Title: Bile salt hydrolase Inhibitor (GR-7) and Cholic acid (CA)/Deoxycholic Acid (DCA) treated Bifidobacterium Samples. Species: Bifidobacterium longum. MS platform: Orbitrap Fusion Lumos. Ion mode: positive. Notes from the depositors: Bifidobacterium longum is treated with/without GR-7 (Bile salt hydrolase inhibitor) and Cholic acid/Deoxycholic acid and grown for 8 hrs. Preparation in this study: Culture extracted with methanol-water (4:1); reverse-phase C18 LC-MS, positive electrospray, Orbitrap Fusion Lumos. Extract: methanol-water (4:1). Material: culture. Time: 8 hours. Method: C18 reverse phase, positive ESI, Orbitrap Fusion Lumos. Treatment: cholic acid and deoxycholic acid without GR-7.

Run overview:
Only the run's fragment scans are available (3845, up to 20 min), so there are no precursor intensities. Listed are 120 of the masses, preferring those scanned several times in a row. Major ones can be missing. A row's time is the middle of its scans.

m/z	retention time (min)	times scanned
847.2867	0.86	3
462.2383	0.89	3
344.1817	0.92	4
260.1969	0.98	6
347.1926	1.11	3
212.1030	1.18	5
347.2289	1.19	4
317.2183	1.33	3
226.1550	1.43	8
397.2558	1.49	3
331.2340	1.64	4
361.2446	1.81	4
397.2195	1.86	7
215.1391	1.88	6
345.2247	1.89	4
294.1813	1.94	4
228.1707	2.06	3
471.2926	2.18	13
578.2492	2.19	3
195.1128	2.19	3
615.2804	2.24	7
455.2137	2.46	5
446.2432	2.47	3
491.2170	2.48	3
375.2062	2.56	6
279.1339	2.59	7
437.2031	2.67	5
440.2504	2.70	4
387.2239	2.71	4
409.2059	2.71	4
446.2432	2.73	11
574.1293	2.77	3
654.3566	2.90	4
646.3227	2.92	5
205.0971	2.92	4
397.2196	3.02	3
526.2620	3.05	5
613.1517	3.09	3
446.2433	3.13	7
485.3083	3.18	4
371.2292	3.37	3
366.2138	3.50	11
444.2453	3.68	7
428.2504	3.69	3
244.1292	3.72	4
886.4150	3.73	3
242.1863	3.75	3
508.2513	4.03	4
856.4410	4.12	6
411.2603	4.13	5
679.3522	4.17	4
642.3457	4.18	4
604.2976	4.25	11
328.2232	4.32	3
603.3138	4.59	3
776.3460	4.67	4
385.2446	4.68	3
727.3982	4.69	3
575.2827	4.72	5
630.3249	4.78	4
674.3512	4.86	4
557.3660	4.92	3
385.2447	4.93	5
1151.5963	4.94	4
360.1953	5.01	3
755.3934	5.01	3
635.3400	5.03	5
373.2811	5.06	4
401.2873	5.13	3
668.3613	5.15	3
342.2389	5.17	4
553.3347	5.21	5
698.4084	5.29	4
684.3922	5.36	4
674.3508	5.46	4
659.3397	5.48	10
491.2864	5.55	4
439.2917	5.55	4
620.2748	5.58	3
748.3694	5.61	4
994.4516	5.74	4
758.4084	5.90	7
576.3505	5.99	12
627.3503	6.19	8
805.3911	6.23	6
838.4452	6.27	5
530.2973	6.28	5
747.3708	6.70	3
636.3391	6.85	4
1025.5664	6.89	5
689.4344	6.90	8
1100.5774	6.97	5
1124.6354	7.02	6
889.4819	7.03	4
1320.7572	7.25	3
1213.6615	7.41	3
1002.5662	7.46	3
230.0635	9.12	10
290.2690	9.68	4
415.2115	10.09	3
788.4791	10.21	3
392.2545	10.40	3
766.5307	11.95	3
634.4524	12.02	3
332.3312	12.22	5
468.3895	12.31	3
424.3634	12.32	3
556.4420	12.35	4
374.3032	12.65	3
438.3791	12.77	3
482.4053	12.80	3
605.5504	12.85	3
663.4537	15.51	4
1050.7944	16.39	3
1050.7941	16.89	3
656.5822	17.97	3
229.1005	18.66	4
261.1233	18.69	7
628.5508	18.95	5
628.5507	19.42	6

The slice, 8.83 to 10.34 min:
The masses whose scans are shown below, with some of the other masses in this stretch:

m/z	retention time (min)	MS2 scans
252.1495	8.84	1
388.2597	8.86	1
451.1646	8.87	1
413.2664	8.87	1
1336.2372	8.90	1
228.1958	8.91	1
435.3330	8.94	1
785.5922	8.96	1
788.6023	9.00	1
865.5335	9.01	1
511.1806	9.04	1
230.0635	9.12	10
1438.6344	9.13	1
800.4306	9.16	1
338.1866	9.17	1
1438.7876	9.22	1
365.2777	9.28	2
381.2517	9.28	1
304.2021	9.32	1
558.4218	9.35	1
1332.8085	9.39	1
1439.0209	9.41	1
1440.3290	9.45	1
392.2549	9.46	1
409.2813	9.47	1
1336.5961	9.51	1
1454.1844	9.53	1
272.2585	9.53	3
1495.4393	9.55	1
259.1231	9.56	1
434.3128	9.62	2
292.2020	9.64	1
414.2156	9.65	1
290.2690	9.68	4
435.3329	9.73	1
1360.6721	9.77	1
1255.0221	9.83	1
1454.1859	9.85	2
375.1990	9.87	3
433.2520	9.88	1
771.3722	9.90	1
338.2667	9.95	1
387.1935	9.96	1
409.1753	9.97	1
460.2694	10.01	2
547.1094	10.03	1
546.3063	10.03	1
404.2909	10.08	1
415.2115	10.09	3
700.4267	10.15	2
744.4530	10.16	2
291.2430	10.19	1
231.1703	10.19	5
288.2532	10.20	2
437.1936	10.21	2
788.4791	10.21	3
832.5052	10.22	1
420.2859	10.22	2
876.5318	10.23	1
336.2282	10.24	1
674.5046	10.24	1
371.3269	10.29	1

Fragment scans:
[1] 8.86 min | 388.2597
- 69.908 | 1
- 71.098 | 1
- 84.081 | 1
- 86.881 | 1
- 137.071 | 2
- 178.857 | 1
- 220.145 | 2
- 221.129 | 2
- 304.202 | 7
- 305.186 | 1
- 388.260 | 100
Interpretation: Candidate ion formulas, none certain: C22H34N3O3+ 0.79. Top candidate: [M+H]+ of C22H33N3O3. Assuming C22H34N3O3+: assigned ions: 305.186 C17H25N2O3+, 304.202 C17H26N3O2+, 221.129 C12H17N2O2+, 220.145 C12H18N3O+, 137.071 C7H9N2O+, 84.081 C5H10N+.

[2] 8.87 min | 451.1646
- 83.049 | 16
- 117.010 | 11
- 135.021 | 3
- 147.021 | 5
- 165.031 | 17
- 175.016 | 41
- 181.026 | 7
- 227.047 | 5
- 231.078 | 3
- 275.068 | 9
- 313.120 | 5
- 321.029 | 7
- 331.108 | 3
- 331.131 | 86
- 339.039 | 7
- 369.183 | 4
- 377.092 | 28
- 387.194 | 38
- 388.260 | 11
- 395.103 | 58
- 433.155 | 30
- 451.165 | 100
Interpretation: Mass differences fit H2O to 433.155, C4H8 to 395.103. Candidate ion formulas, none certain: C19H33O8P2+ 0.79; C24H29NaO5P+ 0.11. Top candidate: [M+H]+ of C19H32O8P2. Assuming C19H33O8P2+: assigned ions: 433.155 C19H31O7P2+, 395.103 C15H25O8P2+, 377.092 C15H23O7P2+, 369.183 C19H30O5P+, 339.039 C11H17O8P2+, 321.029 C11H15O7P2+, 313.120 C15H22O5P+, 227.047 C10H12O4P+, 181.026 C5H10O5P+, 175.016 C6H8O4P+, 165.031 C5H10O4P+, 147.021 C5H8O3P+, 83.049 C5H7O+.

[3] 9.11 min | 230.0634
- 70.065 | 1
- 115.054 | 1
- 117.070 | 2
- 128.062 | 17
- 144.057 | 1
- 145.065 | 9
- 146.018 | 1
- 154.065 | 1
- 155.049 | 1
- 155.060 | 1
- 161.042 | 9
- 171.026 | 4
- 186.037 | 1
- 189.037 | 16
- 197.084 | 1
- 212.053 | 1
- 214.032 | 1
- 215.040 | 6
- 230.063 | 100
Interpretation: Ion formula C13H12NOS+; adduct and structure open. Confidence 1.00.
Peak formulas, by exact mass: 230.063 precursor; 215.040 C12H9NOS+•; 189.037 C11H9OS+ (C2H3N lost); 171.026 C11H7S+ (C2H5NO lost); 161.042 C10H9S+ (C3H3NO lost); 155.049 C11H7O+ (C2H5NS lost); 145.065 C10H9O+ (C3H3NS lost); 128.062 C10H8+•; 117.070 C9H9+ (C4H3NOS lost); 115.054 C9H7+ (C4H5NOS lost)

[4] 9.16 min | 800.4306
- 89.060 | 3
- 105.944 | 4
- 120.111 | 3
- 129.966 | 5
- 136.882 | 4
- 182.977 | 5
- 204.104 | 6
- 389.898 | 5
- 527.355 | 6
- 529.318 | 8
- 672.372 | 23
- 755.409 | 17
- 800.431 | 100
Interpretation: Mass differences fit CH3NO to 755.409. Fragments with one fitting formula: 89.060 C4H9O2+.

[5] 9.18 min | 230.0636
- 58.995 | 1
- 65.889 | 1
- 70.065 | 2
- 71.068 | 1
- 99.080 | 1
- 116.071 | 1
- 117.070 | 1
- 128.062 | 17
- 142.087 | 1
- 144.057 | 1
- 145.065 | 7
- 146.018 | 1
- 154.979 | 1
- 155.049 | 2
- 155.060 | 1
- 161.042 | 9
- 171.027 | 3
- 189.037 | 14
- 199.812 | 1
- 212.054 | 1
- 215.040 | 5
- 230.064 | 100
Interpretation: Ion formula C13H12NOS+; adduct and structure open. Confidence 1.00. Class: Benzothiazoles.
Peak formulas, by exact mass: 230.064 precursor; 215.040 C12H9NOS+•; 189.037 C11H9OS+ (C2H3N lost); 171.027 C11H7S+ (C2H5NO lost); 161.042 C10H9S+ (C3H3NO lost); 155.049 C11H7O+ (C2H5NS lost); 145.065 C10H9O+ (C3H3NS lost); 128.062 C10H8+•; 117.070 C9H9+ (C4H3NOS lost); 58.995 C2H3S+ (C11H9NO lost)

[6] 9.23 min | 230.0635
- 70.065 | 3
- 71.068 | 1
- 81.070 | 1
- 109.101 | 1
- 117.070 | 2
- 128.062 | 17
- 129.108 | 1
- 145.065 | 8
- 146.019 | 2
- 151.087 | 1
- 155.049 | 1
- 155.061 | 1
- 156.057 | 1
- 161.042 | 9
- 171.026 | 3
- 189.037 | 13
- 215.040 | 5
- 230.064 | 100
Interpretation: Ion formula C13H12NOS+; adduct and structure open. Confidence 1.00. Class: Benzothiazoles.
Peak formulas, by exact mass: 230.064 precursor; 215.040 C12H9NOS+•; 189.037 C11H9OS+ (C2H3N lost); 171.026 C11H7S+ (C2H5NO lost); 161.042 C10H9S+ (C3H3NO lost); 155.049 C11H7O+ (C2H5NS lost); 145.065 C10H9O+ (C3H3NS lost); 128.062 C10H8+•; 117.070 C9H9+ (C4H3NOS lost)

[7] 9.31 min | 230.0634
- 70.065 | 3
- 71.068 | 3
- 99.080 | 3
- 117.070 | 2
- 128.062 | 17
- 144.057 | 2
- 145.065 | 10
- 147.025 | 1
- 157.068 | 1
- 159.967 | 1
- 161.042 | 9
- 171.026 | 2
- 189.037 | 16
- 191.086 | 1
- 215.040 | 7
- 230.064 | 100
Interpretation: Ion formula C13H12NOS+; adduct and structure open. Confidence 1.00.
Peak formulas, by exact mass: 230.064 precursor; 215.040 C12H9NOS+•; 189.037 C11H9OS+ (C2H3N lost); 171.026 C11H7S+ (C2H5NO lost); 161.042 C10H9S+ (C3H3NO lost); 145.065 C10H9O+ (C3H3NS lost); 144.057 C10H8O+•; 128.062 C10H8+•; 117.070 C9H9+ (C4H3NOS lost)

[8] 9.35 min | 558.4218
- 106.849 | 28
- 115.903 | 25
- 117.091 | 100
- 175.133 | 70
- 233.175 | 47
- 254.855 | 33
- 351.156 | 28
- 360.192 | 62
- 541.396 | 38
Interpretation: Best ion formula, uncertain: C27H60NO10+. This spectrum alone may not be enough to confirm it. Confidence 0.62.
Possible structures for C27H56O10 [M+NH4]+ (probability): PPG (9), CC(O)COC(C)COC(C)COC(C)COC(C)COC(C)COC(C)COC(C)COC(C)CO: 10%; other: 90%
Peak formulas, by exact mass: 233.175 C12H25O4+; 175.133 C9H19O3+; 117.091 C6H13O2+

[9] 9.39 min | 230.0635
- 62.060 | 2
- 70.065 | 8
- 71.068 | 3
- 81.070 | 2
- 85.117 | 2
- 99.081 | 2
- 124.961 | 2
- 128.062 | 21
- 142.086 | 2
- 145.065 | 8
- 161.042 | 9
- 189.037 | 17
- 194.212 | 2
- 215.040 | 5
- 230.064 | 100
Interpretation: Ion formula C13H12NOS+; adduct and structure open. Confidence 1.00.
Peak formulas, by exact mass: 230.064 precursor; 215.040 C12H9NOS+•; 189.037 C11H9OS+ (C2H3N lost); 161.042 C10H9S+ (C3H3NO lost); 145.065 C10H9O+ (C3H3NS lost); 128.062 C10H8+•

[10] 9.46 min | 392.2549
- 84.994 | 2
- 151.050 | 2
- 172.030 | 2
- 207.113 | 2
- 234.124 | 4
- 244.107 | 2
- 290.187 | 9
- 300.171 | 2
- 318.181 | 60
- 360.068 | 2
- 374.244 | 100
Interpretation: C21H34N3O4+; most likely C21H33N3O4 as [M+H]+. No structure assigned. Confidence 0.82.
Peak formulas, by exact mass: 374.244 C21H32N3O3+ (H2O lost); 318.181 C17H24N3O3+ (C4H10O lost); 290.187 C16H24N3O2+ (C5H10O2 lost)

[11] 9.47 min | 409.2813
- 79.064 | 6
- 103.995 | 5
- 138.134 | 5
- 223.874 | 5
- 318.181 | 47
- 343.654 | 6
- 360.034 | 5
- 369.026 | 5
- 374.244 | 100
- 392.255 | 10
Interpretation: Elutes with scan 10, and together they fit one molecule, C21H33N3O4, as [M+H]+ there and [M+NH4]+ here. The ion is then C21H37N4O4+.
Peak formulas, by exact mass: 392.255 C21H34N3O4+ (NH3 lost); 374.244 C21H32N3O3+ (H2O + NH3 lost)

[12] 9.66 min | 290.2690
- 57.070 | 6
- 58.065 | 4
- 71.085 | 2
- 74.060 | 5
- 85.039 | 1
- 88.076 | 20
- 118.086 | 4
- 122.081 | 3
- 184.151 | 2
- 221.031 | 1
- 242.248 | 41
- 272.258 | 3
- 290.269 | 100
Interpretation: C16H36NO3+; most likely C16H35NO3 as [M+H]+. No structure assigned. Confidence 0.88. Class: Organonitrogen compounds.
Possible structures for C16H35NO3 [M+H]+ (probability): N,N-bis(2-hydroxyethyl)dodecan-1-amine oxide, CCCCCCCCCCCC[N+]([O-])(CCO)CCO: 49%; other: 51%
Peak formulas, by exact mass: 290.269 precursor; 272.258 C16H34NO2+ (H2O lost); 242.248 C15H32NO+ (CH4O2 lost); 122.081 C4H12NO3+ (C12H24 lost); 118.086 C5H12NO2+ (C11H24O lost); 88.076 C4H10NO+; 74.060 C3H8NO+; 71.085 C5H11+; 58.065 C3H8N+; 57.070 C4H9+

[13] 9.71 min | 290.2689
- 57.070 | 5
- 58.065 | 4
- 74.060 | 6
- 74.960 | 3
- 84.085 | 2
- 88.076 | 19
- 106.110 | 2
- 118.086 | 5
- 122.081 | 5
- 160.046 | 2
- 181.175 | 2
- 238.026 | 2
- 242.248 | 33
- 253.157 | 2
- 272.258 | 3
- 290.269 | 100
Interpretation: Ion formula C16H36NO3+; adduct and structure open. Confidence 0.99. Class: Organonitrogen compounds.
Peak formulas, by exact mass: 290.269 precursor; 272.258 C16H34NO2+ (H2O lost); 242.248 C15H32NO+ (CH4O2 lost); 122.081 C4H12NO3+ (C12H24 lost); 118.086 C5H12NO2+ (C11H24O lost); 88.076 C4H10NO+; 74.060 C3H8NO+; 58.065 C3H8N+; 57.070 C4H9+

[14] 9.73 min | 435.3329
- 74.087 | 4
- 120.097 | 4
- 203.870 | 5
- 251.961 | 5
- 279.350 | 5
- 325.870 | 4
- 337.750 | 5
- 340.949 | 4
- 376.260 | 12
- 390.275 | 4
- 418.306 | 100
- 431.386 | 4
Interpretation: Best ion formula, uncertain: C24H43N4O3+. Confidence 0.89.
Peak formulas, by exact mass: 418.306 C24H40N3O3+ (NH3 lost); 390.275 C22H36N3O3+ (C2H7N lost); 376.260 C21H34N3O3+ (C3H9N lost)

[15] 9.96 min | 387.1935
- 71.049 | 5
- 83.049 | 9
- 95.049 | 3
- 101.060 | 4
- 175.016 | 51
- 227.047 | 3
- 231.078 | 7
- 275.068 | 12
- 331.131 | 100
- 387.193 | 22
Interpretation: Mass differences fit C4H8 to 331.131. Fragments with one fitting formula: 83.049 C5H7O+. Candidate ion formulas, none certain: C19H32O6P+ 0.19.

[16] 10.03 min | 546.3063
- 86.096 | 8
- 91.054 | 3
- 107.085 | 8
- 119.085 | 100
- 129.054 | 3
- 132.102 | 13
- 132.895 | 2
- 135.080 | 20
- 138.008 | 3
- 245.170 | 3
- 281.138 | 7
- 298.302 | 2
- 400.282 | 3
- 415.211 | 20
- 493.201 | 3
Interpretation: Candidate ion formulas, none certain: C30H44NO8+ 0.79. Assuming C30H44NO8+: peaks explained: 415.211 C24H31O6+, 281.138 C15H21O5+, 135.080 C9H11O+, 132.102 C6H14NO2+, 119.085 C9H11+, 107.085 C8H11+, 86.096 C5H12N+.

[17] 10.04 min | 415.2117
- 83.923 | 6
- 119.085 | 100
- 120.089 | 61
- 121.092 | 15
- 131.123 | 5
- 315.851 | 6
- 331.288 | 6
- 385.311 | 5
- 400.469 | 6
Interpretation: Best ion formula, uncertain: C24H31O6+. Confidence 0.66.
Possible structures for C24H32O7 [M+H-H2O]+ (probability): Schizandrin, COc1cc2c(c(OC)c1OC)-c1c(cc(OC)c(OC)c1OC)CC(C)(O)C(C)C2: 18%; other: 82%
Peak formulas, by exact mass: 119.085 C9H11+

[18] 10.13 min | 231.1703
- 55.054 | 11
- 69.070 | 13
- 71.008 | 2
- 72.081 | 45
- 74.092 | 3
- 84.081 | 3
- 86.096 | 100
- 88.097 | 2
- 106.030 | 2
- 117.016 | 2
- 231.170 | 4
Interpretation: Tentatively H-Ile-Val-OH, CCC(C)C(N)C(=O)NC(C(=O)O)C(C)C or a related isomer (C11H22N2O3, [M+H]+). Confidence 0.56. Class: Carboxylic acids and derivatives.
Possible structures for C11H22N2O3 [M+H]+ (probability): H-Ile-Val-OH, CCC(C)C(N)C(=O)NC(C(=O)O)C(C)C: 29%; Leucylvaline, CC(C)CC(N)C(=O)NC(C(=O)O)C(C)C: 6%; other: 65%
Peak formulas, by exact mass: 231.170 precursor; 86.096 C5H12N+ (C6H11NO3 lost); 72.081 C4H10N+ (C7H13NO3 lost); 69.070 C5H9+ (C6H14N2O3 lost); 55.054 C4H7+ (C7H16N2O3 lost)

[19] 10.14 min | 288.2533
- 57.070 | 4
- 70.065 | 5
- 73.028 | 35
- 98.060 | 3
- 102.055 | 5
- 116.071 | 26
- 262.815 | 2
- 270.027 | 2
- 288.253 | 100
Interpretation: Ion formula C16H34NO3+; adduct and structure open. Confidence 0.99.
Peak formulas, by exact mass: 288.253 precursor; 116.071 C5H10NO2+ (C11H24O lost); 102.055 C4H8NO2+ (C12H26O lost); 98.060 C5H8NO+; 73.028 C3H5O2+; 70.065 C4H8N+; 57.070 C4H9+

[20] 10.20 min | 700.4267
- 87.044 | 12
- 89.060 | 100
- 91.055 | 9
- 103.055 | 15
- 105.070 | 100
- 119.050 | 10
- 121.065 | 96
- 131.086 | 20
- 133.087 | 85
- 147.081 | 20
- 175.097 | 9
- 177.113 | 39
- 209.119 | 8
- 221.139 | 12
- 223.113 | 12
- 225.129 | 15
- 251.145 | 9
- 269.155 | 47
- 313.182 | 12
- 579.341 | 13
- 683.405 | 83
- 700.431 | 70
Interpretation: Fragments with one fitting formula: 87.044 C4H7O2+.

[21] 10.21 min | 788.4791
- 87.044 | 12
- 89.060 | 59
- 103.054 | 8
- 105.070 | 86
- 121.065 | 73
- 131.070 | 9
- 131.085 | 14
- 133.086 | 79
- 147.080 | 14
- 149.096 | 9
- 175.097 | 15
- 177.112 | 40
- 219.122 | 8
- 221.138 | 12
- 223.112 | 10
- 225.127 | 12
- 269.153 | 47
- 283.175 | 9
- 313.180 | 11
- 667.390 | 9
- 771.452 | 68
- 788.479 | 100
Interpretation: C40H70NO14+; most likely C40H66O14 as [M+NH4]+. No structure assigned. Confidence 0.77.
Peak formulas, by exact mass: 788.479 precursor; 771.452 C40H67O14+ (NH3 lost); 667.390 C32H59O14+ (C8H11N lost); 313.180 C20H25O3+; 283.175 C12H27O7+; 269.153 C18H21O2+; 225.127 C16H17O+; 223.112 C16H15O+; 221.138 C10H21O5+; 219.122 C10H19O5+; 177.112 C8H17O4+; 175.097 C8H15O4+; 149.096 C10H13O+; 147.080 C10H11O+; 133.086 C6H13O3+; 131.085 C10H11+; 131.070 C6H11O3+; 121.065 C8H9O+; 105.070 C8H9+; 103.054 C8H7+; 89.060 C4H9O2+; 87.044 C4H7O2+

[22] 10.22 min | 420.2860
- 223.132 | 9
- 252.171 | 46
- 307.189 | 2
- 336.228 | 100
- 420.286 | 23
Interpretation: C23H38N3O4+; most likely C23H37N3O4 as [M+H]+. No structure assigned. Confidence 0.72.
Peak formulas, by exact mass: 420.286 precursor; 336.228 C18H30N3O3+ (C5H8O lost); 252.171 C13H22N3O2+ (C10H16O2 lost)

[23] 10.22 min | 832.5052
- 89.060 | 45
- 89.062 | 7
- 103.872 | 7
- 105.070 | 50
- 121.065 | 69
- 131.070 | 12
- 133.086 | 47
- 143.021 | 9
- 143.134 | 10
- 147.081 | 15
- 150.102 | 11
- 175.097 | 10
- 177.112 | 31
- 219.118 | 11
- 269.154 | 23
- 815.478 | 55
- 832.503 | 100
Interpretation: C42H74NO15+; most likely C42H70O15 as [M+NH4]+. No structure assigned. Confidence 0.79.
Peak formulas, by exact mass: 832.503 precursor; 815.478 C42H71O15+ (NH3 lost); 269.154 C18H21O2+; 177.112 C8H17O4+; 175.097 C8H15O4+; 147.081 C10H11O+; 133.086 C6H13O3+; 131.070 C6H11O3+; 121.065 C8H9O+; 105.070 C8H9+; 89.060 C4H9O2+

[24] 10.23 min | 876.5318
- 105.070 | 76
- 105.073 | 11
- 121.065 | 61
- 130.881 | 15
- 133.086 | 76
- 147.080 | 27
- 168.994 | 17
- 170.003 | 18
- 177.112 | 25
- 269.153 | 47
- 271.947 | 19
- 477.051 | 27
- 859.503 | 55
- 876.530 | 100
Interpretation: Best ion formula, uncertain: C44H78NO16+. Confidence 0.71.
Possible structures for C44H74O16 [M+NH4]+ (probability): OCCOCCOCCOCCOCCOCCOCCOCCOCCOCCOCCOCCOCCOCCOCCOc1ccc(CCc2ccccc2)cc1 (in silico): 6%; CC(c1ccccc1)c1ccc(OCCOCCOCCOCCOCCOCCOCCOCCOCCOCCOCCOCCOCCOCCOCCO)cc1 (in silico): 4%; other: 90%
Peak formulas, by exact mass: 876.530 precursor; 859.503 C44H75O16+ (NH3 lost); 269.153 C18H21O2+; 177.112 C8H17O4+; 147.080 C10H11O+; 133.086 C6H13O3+; 121.065 C8H9O+; 105.070 C8H9+

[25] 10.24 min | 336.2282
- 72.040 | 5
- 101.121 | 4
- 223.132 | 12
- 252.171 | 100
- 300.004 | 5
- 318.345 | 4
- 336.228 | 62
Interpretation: Best ion formula, uncertain: C18H30N3O3+. Confidence 0.68.
Peak formulas, by exact mass: 336.228 precursor; 252.171 C13H22N3O2+ (C5H8O lost)

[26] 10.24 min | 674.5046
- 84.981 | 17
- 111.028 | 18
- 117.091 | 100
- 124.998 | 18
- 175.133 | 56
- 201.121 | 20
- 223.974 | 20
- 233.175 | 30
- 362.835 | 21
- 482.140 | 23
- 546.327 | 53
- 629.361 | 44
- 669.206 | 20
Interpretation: Ion formula C33H72NO12+; adduct and structure open. A better scan would help confirm this.

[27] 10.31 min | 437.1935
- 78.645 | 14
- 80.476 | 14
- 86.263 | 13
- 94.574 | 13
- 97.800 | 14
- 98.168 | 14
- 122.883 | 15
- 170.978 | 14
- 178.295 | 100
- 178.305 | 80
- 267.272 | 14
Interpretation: Ion formula C24H30NaO6+; adduct and structure open. This ion alone may not settle the call. Much of the strong signal is not assigned to this ion.

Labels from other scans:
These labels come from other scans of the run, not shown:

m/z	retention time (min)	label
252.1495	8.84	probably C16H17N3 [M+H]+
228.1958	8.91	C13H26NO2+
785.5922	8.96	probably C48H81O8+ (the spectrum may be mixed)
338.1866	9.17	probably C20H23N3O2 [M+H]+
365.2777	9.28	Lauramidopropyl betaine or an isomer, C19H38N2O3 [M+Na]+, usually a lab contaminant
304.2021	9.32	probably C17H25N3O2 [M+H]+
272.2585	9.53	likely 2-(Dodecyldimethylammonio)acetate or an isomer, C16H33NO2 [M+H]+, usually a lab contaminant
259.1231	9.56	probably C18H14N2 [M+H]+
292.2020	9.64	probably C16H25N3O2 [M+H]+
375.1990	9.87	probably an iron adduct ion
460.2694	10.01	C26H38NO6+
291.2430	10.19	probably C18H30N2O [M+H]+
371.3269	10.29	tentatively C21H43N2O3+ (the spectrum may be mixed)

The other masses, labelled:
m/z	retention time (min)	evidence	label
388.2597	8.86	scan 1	not assigned
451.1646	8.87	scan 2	not assigned
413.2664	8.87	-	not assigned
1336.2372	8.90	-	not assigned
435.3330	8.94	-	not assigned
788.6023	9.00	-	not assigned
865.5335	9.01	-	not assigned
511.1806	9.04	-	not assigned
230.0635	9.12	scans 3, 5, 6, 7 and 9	C13H12NOS+
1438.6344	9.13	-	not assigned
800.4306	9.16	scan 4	not assigned
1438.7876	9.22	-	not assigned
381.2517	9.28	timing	probably [M+K]+ of the molecule that gives 365.2777 (Lauramidopropyl betaine or an isomer), usually a lab contaminant
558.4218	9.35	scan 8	tentatively C27H60NO10+
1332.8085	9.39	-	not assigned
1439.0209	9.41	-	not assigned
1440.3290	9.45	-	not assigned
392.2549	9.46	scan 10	probably C21H33N3O4 [M+H]+
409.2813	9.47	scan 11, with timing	probably [M+NH4]+ of the molecule that gives 392.2549 (C21H33N3O4)
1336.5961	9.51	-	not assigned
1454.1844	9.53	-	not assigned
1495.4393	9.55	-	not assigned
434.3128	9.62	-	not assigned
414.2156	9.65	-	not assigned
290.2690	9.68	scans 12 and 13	probably C16H35NO3 [M+H]+
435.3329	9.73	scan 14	tentatively C24H43N4O3+
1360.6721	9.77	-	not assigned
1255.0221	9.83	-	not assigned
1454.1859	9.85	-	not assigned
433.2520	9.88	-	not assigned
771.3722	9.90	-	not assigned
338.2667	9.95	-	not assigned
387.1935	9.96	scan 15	not assigned
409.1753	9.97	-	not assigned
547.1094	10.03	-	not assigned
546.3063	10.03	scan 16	not assigned
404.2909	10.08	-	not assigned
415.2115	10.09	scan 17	tentatively C24H31O6+
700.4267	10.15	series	likely a PEG-type polymer or detergent, one of a series 44.026 Da apart in neutral mass
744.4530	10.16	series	likely a PEG-type polymer or detergent, one of a series 44.026 Da apart in neutral mass
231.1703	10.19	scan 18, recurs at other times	tentatively H-Ile-Val-OH or an isomer, C11H22N2O3 [M+H]+ (perhaps background, or a peak's tail)
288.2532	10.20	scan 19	C16H34NO3+
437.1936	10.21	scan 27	probably C24H30NaO6+ (the spectrum may be mixed)
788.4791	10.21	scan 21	probably C40H66O14 [M+NH4]+, in a PEG-type series, so probably a contaminant
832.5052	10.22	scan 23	probably C42H70O15 [M+NH4]+, in a PEG-type series, so probably a contaminant
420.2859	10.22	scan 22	probably C23H37N3O4 [M+H]+
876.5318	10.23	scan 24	tentatively C44H78NO16+, in a PEG-type series, so probably a contaminant
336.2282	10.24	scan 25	tentatively C18H30N3O3+
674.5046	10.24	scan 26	probably C33H72NO12+

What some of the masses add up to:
- At 9.28 min, 2 masses probably come from one molecule, Lauramidopropyl betaine or an isomer (C19H38N2O3), usually a lab contaminant: 365.2777 [M+Na]+ and 381.2517 [M+K]+.
- At 9.46 min, 2 masses probably come from one molecule, C21H33N3O4: 392.2549 [M+H]+ and 409.2813 [M+NH4]+.